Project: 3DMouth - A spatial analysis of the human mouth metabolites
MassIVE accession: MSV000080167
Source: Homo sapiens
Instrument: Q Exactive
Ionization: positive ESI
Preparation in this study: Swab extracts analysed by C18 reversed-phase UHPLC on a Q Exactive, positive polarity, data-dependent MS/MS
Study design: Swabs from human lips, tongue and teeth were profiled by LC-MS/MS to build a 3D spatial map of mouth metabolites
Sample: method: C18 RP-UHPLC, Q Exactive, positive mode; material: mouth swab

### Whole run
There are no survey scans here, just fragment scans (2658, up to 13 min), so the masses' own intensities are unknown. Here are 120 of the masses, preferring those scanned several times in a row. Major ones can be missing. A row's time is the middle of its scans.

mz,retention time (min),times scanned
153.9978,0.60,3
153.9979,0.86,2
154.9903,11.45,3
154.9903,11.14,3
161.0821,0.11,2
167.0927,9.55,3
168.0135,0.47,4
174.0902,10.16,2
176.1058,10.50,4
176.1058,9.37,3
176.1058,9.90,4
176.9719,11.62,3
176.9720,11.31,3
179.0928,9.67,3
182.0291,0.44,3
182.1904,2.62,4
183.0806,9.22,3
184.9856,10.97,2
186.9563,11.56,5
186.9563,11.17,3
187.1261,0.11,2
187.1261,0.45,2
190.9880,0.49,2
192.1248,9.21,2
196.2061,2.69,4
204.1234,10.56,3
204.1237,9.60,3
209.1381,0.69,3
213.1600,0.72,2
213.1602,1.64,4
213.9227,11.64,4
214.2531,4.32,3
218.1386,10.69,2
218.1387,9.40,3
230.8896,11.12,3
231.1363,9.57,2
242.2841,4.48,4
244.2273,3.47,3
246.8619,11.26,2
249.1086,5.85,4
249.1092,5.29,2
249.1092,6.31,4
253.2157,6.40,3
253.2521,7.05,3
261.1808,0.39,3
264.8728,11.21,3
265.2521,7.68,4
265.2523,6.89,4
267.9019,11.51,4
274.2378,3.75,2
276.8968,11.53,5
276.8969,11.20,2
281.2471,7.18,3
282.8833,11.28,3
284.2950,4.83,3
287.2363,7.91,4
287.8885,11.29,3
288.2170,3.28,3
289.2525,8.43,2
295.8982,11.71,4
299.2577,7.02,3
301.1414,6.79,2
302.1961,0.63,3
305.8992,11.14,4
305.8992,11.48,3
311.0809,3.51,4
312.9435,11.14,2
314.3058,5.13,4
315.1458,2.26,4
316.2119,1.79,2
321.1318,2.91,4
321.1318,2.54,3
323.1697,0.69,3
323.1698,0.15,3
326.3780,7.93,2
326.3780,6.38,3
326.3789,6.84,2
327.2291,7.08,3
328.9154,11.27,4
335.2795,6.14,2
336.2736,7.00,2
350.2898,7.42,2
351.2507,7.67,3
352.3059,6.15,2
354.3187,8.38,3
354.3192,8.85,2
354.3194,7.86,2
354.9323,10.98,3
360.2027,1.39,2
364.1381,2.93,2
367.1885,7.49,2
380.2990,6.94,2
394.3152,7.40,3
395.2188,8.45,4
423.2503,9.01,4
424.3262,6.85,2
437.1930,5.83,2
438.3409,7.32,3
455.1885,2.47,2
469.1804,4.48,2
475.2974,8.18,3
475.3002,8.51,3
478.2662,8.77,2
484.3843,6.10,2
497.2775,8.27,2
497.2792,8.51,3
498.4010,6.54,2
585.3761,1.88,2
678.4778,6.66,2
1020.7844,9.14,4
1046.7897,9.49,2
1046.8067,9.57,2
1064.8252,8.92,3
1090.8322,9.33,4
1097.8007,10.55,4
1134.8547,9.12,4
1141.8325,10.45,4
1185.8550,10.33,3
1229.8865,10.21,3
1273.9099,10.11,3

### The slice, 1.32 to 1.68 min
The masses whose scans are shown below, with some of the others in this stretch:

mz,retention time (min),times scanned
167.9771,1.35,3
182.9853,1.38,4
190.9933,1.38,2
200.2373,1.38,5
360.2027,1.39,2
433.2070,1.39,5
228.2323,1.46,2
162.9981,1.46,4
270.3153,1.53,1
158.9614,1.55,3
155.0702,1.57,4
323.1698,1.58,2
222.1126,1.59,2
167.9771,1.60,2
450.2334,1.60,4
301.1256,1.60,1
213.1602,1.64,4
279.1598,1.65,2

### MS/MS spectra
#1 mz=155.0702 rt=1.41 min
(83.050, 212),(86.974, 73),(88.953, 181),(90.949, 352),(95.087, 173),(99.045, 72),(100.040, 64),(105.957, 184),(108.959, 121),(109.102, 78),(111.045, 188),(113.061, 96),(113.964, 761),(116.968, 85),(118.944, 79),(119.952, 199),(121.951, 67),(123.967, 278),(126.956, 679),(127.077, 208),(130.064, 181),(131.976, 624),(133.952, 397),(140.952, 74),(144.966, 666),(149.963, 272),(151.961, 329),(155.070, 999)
Composition C8H11O3+; not identified further. Possibly formed in the source. Much of the strong signal is not assigned to this ion.

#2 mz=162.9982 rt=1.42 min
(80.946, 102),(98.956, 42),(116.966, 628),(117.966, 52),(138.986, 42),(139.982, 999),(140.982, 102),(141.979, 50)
Likely inorganic or metal-containing ion. Confidence 0.80.

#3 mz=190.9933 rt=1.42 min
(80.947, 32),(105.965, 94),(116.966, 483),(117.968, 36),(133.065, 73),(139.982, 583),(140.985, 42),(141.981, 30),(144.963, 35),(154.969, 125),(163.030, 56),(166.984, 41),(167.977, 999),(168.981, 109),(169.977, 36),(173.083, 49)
Likely inorganic or metal-containing ion. Confidence 0.80.

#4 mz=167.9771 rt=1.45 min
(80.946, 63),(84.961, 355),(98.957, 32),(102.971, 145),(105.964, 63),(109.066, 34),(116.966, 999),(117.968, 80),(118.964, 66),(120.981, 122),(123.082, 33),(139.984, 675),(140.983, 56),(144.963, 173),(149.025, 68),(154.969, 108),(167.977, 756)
Likely inorganic or metal-containing ion. Confidence 0.80.

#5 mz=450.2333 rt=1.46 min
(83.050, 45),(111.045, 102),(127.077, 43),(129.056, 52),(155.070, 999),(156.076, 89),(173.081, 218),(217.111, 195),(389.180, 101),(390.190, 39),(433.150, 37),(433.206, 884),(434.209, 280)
[M+NH4]+ of C20H32O10, probably 1,4,7,14,17,20-hexaoxacyclohexacosane-8,13,21,26-tetrone, O=C1CCCCC(=O)OCCOCCOC(=O)CCCCC(=O)OCCOCCO1. Confidence 0.74. Class: Carboxylic acids and derivatives.
Chance of each structure for C20H32O10 [M+NH4]+: 1,4,7,14,17,20-hexaoxacyclohexacosane-8,13,21,26-tetrone, O=C1CCCCC(=O)OCCOCCOC(=O)CCCCC(=O)OCCOCCO1: 0.74 | something else: 0.26
Peaks: 433.206 C20H33O10+ (loss of NH3) | 389.180 C18H29O9+ (loss of C2H7NO) | 173.081 C8H13O4+ | 155.070 C8H11O3+ | 129.056 C6H9O3+ | 127.077 C7H11O2+ | 111.045 C6H7O2+ | 83.050 C5H7O+

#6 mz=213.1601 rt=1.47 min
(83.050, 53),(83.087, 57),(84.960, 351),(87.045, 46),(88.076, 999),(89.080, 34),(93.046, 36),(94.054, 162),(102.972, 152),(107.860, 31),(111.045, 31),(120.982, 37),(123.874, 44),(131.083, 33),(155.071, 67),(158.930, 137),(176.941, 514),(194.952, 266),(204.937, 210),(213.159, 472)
Ion formula probably C11H21N2O2+.

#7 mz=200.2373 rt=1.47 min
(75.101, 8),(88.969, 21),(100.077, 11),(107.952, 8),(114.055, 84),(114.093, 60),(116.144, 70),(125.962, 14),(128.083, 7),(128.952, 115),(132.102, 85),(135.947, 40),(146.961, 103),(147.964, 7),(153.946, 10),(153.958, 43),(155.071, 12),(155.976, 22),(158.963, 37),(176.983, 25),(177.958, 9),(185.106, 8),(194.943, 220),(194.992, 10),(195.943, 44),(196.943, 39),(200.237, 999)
Ion formula probably C13H30N+. This scan alone may not settle the call.

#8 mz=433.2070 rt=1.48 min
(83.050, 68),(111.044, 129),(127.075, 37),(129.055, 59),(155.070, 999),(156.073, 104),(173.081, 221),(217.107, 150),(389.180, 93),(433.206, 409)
[M+H]+ of C20H32O10; best candidate, uncertain: 1,4,7,14,17,20-hexaoxacyclohexacosane-8,13,21,26-tetrone, O=C1CCCCC(=O)OCCOCCOC(=O)CCCCC(=O)OCCOCCO1. Confidence 0.67. Class: Carboxylic acids and derivatives.
Chance of each structure for C20H32O10 [M+H]+: 1,4,7,14,17,20-hexaoxacyclohexacosane-8,13,21,26-tetrone, O=C1CCCCC(=O)OCCOCCOC(=O)CCCCC(=O)OCCOCCO1: 0.67 | something else: 0.33
Peaks: 433.206 C20H33O10+ precursor | 389.180 C18H29O9+ (loss of C2H4O) | 217.107 C10H17O5+ | 173.081 C8H13O4+ | 155.070 C8H11O3+ | 129.055 C6H9O3+ | 111.044 C6H7O2+ | 83.050 C5H7O+

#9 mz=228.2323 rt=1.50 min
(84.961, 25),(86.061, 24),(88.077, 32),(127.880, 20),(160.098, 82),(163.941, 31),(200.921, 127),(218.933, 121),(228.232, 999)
Ion formula probably C14H30NO+. This scan alone may not settle the call.

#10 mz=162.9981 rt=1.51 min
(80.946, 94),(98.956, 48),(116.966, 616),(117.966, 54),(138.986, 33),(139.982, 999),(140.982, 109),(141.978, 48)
Likely inorganic or metal-containing ion. Confidence 0.80.

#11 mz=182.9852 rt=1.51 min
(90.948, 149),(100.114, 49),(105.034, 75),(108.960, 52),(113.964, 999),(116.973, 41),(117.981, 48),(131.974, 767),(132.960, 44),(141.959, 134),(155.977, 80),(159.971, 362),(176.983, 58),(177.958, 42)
Likely inorganic or metal-containing ion. Confidence 0.80.

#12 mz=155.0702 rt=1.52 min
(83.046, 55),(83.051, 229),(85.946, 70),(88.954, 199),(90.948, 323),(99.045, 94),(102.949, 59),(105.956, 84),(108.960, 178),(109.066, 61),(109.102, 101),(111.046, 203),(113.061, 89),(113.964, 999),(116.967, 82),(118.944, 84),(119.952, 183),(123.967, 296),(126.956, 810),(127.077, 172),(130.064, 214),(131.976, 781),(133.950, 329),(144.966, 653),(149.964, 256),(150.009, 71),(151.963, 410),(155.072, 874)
Ion formula probably C8H11O3+. Possibly formed in the source. Much of the strong signal is not assigned to this ion.

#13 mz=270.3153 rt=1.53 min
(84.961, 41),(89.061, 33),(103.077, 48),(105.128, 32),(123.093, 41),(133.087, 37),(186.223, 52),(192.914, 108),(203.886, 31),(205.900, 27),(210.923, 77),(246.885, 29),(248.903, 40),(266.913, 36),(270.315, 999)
Ion formula probably C18H40N+.

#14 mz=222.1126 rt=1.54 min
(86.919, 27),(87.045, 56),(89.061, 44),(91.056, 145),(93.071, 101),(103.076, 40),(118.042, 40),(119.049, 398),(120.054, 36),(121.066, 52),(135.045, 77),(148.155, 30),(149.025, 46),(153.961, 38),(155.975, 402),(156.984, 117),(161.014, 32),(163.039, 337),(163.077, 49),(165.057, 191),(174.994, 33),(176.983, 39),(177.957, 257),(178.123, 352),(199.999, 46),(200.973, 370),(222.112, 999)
Composition C12H16NO3+; not identified further. Confidence 0.96.
Peaks: 222.112 C12H16NO3+ precursor | 178.123 C11H16NO+ (loss of CO2) | 163.077 C10H11O2+ (loss of C2H5NO) | 163.039 C9H7O3+ (loss of C3H9N) | 149.025 C8H5O3+ (loss of C4H11N) | 135.045 C8H7O2+ (loss of C4H9NO) | 121.066 C8H9O+ | 119.049 C8H7O+ | 103.076 C5H11O2+ | 93.071 C7H9+ | 91.056 C7H7+ | 87.045 C4H7O2+

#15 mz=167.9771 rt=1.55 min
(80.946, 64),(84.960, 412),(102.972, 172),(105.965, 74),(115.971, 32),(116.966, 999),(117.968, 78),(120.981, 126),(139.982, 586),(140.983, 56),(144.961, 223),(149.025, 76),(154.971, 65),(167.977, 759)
Likely inorganic or metal-containing ion. Confidence 0.80.

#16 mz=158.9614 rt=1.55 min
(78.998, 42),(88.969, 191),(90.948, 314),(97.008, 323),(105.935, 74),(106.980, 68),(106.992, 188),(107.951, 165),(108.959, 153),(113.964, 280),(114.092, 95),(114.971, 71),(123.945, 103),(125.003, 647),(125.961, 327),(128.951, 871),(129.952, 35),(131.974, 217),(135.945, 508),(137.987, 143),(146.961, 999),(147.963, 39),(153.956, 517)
Likely salt cluster ion. Confidence 0.80.

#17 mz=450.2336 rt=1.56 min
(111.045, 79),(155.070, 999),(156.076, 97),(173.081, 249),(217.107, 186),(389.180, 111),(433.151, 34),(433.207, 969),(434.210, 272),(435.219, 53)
[M+NH4]+ of C20H32O10, probably 1,4,7,14,17,20-hexaoxacyclohexacosane-8,13,21,26-tetrone, O=C1CCCCC(=O)OCCOCCOC(=O)CCCCC(=O)OCCOCCO1. Confidence 0.74. Class: Carboxylic acids and derivatives.
Chance of each structure for C20H32O10 [M+NH4]+: 1,4,7,14,17,20-hexaoxacyclohexacosane-8,13,21,26-tetrone, O=C1CCCCC(=O)OCCOCCOC(=O)CCCCC(=O)OCCOCCO1: 0.74 | something else: 0.26
Peaks: 433.207 C20H33O10+ (loss of NH3) | 389.180 C18H29O9+ (loss of C2H7NO) | 217.107 C10H17O5+ | 173.081 C8H13O4+ | 155.070 C8H11O3+ | 111.045 C6H7O2+

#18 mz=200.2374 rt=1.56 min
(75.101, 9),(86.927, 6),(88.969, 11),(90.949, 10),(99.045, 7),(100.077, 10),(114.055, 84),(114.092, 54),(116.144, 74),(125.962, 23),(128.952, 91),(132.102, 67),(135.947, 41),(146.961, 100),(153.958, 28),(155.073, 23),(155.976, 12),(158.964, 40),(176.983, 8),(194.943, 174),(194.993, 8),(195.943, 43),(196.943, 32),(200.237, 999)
Ion formula probably C13H30N+. This scan alone may not settle the call.

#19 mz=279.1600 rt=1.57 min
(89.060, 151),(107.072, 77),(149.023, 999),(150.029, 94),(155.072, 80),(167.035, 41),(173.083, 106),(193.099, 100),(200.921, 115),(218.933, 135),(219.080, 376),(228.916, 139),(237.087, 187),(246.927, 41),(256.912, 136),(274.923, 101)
Composition C16H23O4+; not identified further. This scan alone may not settle the call. Much of the strong signal is not assigned to this ion.

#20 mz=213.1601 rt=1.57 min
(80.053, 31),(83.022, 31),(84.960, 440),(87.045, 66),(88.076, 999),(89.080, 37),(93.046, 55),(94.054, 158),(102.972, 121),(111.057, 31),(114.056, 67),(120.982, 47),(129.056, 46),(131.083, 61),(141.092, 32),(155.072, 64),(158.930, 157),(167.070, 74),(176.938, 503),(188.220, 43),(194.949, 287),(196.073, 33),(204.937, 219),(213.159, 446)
Likely formula C11H20N2O2 ([M+H]+, ion C11H21N2O2+). Much of the strong signal is not assigned to this ion.

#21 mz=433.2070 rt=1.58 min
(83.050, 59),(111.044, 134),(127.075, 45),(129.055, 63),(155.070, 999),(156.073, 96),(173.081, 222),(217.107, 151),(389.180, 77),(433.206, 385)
[M+H]+ of C20H32O10; best candidate, uncertain: 1,4,7,14,17,20-hexaoxacyclohexacosane-8,13,21,26-tetrone, O=C1CCCCC(=O)OCCOCCOC(=O)CCCCC(=O)OCCOCCO1. Confidence 0.67. Class: Carboxylic acids and derivatives.
Chance of each structure for C20H32O10 [M+H]+: 1,4,7,14,17,20-hexaoxacyclohexacosane-8,13,21,26-tetrone, O=C1CCCCC(=O)OCCOCCOC(=O)CCCCC(=O)OCCOCCO1: 0.67 | something else: 0.33
Peaks: 433.206 C20H33O10+ precursor | 389.180 C18H29O9+ (loss of C2H4O) | 217.107 C10H17O5+ | 173.081 C8H13O4+ | 155.070 C8H11O3+ | 129.055 C6H9O3+ | 127.075 C7H11O2+ | 111.044 C6H7O2+ | 83.050 C5H7O+

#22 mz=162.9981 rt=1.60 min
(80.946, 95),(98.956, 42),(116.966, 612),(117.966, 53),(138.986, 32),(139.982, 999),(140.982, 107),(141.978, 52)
Likely inorganic or metal-containing ion. Confidence 0.80.

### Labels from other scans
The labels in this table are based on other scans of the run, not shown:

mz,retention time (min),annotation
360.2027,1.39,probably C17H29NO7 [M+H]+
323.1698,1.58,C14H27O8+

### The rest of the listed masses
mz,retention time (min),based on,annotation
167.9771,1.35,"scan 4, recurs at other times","probably an inorganic or metal-containing ion (perhaps background, or a peak's tail)"
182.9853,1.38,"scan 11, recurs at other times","probably an inorganic or metal-containing ion (perhaps background, or a peak's tail)"
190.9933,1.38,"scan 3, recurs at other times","probably an inorganic or metal-containing ion (perhaps background, or a peak's tail)"
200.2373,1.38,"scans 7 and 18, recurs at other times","tentatively C13H30N+ (perhaps background, or a peak's tail)"
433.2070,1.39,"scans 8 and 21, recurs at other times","tentatively 1,4,7,14,17,20-hexaoxacyclohexacosane-8,13,21,26-tetrone, C20H32O10 [M+H]+, usually a lab contaminant (perhaps background, or a peak's tail)"
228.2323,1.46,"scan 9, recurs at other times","tentatively C14H30NO+ (perhaps background, or a peak's tail)"
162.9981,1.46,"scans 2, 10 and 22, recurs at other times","probably an inorganic or metal-containing ion (perhaps background, or a peak's tail)"
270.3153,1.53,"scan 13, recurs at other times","tentatively C18H40N+ (perhaps background, or a peak's tail)"
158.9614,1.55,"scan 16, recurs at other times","probably a salt cluster ion (perhaps background, or a peak's tail)"
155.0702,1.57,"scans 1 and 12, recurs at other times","probably C8H11O3+ (the spectrum may be mixed) (perhaps background, or a peak's tail)"
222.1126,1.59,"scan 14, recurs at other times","C12H16NO3+ (perhaps background, or a peak's tail)"
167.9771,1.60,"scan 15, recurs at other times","probably an inorganic or metal-containing ion (perhaps background, or a peak's tail)"
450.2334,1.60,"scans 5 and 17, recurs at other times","likely 1,4,7,14,17,20-hexaoxacyclohexacosane-8,13,21,26-tetrone, C20H32O10 [M+NH4]+, usually a lab contaminant (perhaps background, or a peak's tail)"
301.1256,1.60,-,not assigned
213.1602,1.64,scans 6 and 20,probably C11H20N2O2 [M+H]+ (the spectrum may be mixed)
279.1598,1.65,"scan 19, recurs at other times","probably C16H23O4+ (the spectrum may be mixed) (perhaps background, or a peak's tail)"